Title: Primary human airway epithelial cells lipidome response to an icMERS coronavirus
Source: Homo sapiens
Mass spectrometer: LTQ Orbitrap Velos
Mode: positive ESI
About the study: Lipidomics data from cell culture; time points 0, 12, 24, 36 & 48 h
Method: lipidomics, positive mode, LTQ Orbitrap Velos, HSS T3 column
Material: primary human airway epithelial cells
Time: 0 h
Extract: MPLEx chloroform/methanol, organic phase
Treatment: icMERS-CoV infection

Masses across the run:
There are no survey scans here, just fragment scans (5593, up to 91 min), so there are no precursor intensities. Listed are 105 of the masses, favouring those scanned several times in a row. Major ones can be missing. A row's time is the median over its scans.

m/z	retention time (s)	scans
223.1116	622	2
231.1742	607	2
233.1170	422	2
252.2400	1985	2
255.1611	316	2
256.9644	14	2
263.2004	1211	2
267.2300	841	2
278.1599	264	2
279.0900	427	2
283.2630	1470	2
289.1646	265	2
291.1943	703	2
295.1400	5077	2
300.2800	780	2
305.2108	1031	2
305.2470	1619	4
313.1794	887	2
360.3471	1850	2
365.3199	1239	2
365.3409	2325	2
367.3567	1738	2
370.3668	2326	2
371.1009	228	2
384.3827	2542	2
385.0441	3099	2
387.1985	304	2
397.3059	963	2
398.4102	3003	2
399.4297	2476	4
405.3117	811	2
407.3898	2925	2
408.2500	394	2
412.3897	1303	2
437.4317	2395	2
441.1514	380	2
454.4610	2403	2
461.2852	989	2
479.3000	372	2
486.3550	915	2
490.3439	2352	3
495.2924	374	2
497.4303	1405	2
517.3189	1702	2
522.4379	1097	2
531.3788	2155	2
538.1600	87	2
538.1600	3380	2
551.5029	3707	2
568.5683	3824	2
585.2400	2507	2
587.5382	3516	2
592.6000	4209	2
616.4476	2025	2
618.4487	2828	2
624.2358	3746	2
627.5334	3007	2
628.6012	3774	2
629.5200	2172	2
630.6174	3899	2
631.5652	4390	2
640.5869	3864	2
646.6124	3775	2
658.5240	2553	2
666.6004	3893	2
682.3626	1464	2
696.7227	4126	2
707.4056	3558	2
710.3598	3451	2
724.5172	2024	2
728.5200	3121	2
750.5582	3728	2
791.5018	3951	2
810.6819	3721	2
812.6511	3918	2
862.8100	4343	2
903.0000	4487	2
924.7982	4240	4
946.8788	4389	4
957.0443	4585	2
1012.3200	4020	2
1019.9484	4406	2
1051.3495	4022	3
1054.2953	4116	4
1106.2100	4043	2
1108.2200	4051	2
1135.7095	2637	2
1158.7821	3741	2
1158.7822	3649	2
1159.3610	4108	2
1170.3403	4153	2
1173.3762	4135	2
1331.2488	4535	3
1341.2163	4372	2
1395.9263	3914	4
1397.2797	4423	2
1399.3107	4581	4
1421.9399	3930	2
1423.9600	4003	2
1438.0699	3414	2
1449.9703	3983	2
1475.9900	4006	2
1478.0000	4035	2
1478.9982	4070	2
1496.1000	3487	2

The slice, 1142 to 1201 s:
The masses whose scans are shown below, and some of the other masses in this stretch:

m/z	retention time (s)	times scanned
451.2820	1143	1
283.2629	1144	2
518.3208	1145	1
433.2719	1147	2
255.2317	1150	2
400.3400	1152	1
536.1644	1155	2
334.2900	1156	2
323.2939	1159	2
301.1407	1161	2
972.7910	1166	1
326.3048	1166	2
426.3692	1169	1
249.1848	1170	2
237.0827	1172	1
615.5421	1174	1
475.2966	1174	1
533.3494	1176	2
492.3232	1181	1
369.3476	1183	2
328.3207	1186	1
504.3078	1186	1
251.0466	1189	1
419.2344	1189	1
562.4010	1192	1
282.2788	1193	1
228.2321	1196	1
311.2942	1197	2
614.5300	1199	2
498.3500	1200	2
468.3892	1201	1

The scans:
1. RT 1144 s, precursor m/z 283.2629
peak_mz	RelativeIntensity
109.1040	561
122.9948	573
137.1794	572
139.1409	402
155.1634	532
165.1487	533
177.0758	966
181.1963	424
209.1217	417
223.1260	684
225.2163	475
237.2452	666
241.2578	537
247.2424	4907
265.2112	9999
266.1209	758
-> C18H35O2+; most likely C18H34O2 as [M+H]+. No structure assigned. Some main peaks are unassigned, so the spectrum may be mixed.

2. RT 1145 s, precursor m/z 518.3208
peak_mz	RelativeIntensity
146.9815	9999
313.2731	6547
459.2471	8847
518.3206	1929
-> Assigned ions: 459.2471 C21H41NaO7P+, 313.2731 C19H37O3+, 146.9815 C2H5NaO4P+. Tentatively the lipid LPC 16:0 (C24H50NO7P, [M+Na]+).

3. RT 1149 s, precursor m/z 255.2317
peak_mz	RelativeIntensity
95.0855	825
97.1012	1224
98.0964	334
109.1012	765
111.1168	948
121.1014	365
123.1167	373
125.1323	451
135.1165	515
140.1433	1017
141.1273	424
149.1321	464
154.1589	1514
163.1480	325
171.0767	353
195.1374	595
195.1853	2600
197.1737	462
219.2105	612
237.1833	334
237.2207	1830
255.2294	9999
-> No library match. No confident formula. Losses from the precursor: H2O to 237.2207, 2 H2O to 219.2105. By mass alone: 125.1323 C9H17+, 111.1168 C8H15+, 109.1012 C8H13+, 97.1012 C7H13+, 95.0855 C7H11+.

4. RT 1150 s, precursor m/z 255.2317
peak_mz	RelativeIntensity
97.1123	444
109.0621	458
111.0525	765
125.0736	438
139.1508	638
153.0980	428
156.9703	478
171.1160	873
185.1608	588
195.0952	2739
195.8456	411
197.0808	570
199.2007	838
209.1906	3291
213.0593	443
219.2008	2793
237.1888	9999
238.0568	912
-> Ion formula probably C16H31O2+. A better scan would help confirm this. Some main peaks are unassigned, so the spectrum may be mixed.

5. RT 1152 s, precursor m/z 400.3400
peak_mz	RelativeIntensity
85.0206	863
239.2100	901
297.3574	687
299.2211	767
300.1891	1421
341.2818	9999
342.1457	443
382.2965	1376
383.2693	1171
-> Ion formula probably C23H46NO4+. A better scan would help confirm this. Some main peaks are unassigned, so the spectrum may be mixed.

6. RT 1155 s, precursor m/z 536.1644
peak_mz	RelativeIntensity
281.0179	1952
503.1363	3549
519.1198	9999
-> Likely siloxane background ion. A better scan would help confirm this.

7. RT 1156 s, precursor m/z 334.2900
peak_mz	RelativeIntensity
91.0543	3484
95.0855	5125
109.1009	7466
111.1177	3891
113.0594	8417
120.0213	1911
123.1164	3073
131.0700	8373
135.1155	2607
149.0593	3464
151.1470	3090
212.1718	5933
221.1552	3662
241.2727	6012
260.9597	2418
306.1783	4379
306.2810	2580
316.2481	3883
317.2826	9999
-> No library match. No confident formula. By mass alone: 131.0700 C6H11O3+, 113.0594 C6H9O2+, 109.1009 C8H13+, 95.0855 C7H11+, 91.0543 C7H7+. Often a marker: 91.0543 (benzyl or tropylium); isomers are possible.

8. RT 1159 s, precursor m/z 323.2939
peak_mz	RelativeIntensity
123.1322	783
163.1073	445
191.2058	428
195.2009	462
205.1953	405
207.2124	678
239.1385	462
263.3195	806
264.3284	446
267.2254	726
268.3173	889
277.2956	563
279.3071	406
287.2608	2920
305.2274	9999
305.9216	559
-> Composition C21H39O2+; not identified further. A better scan would help confirm this. Some main peaks are unassigned, so the spectrum may be mixed.

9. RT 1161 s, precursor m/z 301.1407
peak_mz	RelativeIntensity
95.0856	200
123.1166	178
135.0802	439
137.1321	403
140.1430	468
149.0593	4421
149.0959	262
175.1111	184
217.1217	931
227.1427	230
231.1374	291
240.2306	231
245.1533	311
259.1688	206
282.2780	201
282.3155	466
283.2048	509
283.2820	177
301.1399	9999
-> Peaks explained: 217.1217 C14H17O2+, 149.0593 C9H9O2+, 135.0802 C9H11O+. C16H22NaO4+; most likely C16H22O4 as [M+Na]+. No structure assigned.
Ranked candidates for C16H22O4 [M+Na]+:
  Dibutyl phthalate, CCCCOC(=O)c1ccccc1C(=O)OCCCC 0.06
  Dibutyl terephthalate, CCCCOC(=O)c1ccc(C(=O)OCCCC)cc1 0.05
  none of these 0.89

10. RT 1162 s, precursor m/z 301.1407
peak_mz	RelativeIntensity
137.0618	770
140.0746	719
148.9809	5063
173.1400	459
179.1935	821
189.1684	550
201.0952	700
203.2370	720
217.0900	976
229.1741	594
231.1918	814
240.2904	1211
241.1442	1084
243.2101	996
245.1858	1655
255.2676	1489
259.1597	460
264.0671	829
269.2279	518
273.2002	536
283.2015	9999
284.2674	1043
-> Ion formula probably C16H22NaO4+. A better scan would help confirm this. Some main peaks are unassigned, so the spectrum may be mixed.

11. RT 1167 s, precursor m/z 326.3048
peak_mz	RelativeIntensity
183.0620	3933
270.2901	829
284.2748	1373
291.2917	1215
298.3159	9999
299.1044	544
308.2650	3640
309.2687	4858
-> Ion formula probably C20H40NO2+. Some main peaks are unassigned, so the spectrum may be mixed.

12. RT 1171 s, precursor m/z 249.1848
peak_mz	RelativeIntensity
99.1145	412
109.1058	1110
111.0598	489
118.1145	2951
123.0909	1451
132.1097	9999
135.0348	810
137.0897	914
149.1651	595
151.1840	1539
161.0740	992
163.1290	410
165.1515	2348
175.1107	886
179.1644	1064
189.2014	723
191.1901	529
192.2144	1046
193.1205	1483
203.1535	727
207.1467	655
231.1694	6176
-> Composition C16H25O2+; not identified further. A better scan would help confirm this. Some main peaks are unassigned, so the spectrum may be mixed.

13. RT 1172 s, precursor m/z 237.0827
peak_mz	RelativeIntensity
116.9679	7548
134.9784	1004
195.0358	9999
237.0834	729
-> Likely inorganic or metal-containing ion.

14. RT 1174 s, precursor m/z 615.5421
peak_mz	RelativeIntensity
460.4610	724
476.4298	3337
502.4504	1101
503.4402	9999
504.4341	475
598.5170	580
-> Likely inorganic or metal-containing ion. A better scan would help confirm this.

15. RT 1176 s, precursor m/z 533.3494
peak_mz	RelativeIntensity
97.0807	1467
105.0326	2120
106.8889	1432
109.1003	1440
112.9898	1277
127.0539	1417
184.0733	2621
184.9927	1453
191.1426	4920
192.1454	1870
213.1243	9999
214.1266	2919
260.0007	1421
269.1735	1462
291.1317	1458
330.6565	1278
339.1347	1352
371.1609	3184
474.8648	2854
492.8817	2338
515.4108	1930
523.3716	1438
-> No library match. No confident formula. By mass alone: 127.0539 C10H7+, 109.1003 C8H13+.

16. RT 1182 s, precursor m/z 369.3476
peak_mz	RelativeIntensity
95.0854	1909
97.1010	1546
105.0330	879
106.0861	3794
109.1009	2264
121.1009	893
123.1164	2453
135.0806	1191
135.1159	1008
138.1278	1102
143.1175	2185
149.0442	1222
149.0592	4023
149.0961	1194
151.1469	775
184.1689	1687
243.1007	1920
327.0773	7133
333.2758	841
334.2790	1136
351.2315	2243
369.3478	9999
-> Ion formula probably C22H45N2O2+. This ion alone may not settle the call.

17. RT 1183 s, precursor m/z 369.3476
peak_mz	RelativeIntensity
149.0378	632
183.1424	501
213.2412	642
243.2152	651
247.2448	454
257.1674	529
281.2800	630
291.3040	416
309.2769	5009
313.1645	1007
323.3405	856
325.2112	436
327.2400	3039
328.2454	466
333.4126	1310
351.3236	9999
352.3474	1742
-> Ion formula probably C22H45N2O2+. This ion alone may not settle the call. Some main peaks are unassigned, so the spectrum may be mixed.

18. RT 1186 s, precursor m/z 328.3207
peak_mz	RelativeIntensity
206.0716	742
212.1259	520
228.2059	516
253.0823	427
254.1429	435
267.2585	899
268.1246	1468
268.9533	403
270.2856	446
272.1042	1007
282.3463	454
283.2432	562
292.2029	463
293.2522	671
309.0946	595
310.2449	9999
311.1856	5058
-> Ion formula probably C20H42NO2+. Some main peaks are unassigned, so the spectrum may be mixed.

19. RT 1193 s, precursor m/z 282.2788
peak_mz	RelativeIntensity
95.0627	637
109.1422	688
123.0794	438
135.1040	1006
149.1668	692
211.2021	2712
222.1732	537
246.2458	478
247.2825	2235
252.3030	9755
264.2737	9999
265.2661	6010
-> Ion formula probably C18H36NO+. Some main peaks are unassigned, so the spectrum may be mixed.

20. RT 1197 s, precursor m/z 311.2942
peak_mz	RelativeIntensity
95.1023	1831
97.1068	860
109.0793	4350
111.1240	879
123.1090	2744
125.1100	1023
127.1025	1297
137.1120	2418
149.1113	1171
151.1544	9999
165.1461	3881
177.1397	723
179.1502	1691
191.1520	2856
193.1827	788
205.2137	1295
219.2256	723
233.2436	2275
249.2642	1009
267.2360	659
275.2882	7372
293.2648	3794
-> Ion formula probably C20H39O2+. Some main peaks are unassigned, so the spectrum may be mixed.

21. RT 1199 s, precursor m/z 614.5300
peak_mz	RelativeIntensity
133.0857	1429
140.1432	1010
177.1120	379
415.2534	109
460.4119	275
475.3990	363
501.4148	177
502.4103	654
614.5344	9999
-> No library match. No confident formula. By mass alone: 140.1432 C9H18N+, 133.0857 C6H13O3+. Often a marker: 133.0857 (polyethylene glycol unit); isomers are possible.

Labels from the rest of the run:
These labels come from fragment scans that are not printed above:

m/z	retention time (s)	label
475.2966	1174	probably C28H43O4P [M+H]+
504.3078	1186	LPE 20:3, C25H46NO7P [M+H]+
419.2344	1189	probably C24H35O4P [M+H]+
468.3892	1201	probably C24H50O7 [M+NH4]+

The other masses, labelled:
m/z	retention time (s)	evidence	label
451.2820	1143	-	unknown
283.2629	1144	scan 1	probably C18H34O2 [M+H]+ (the spectrum may be mixed)
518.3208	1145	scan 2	tentatively LPC 16:0, C24H50NO7P [M+Na]+
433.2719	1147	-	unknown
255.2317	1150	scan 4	tentatively C16H31O2+ (the spectrum may be mixed)
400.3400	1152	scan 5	tentatively C23H46NO4+ (the spectrum may be mixed)
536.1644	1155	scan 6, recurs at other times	probably a siloxane background ion (perhaps background, or a peak's tail)
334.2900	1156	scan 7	unknown
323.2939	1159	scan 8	probably C21H39O2+ (the spectrum may be mixed)
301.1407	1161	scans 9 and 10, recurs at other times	probably C16H22O4 [M+Na]+ (perhaps background, or a peak's tail)
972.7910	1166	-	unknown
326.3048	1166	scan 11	tentatively C20H40NO2+ (the spectrum may be mixed)
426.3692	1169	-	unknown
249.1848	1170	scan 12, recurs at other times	probably C16H25O2+ (the spectrum may be mixed) (perhaps background, or a peak's tail)
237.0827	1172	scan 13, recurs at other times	probably an inorganic or metal-containing ion (perhaps background, or a peak's tail)
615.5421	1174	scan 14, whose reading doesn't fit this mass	unknown
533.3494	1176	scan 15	unknown
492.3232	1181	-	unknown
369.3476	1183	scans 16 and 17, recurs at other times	tentatively C22H45N2O2+ (perhaps background, or a peak's tail)
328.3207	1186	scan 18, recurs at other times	tentatively C20H42NO2+ (the spectrum may be mixed) (perhaps background, or a peak's tail)
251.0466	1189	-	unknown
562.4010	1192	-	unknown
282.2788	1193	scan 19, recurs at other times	tentatively C18H36NO+ (the spectrum may be mixed) (perhaps background, or a peak's tail)
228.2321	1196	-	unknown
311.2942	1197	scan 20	tentatively C20H39O2+ (the spectrum may be mixed)
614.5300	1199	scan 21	unknown
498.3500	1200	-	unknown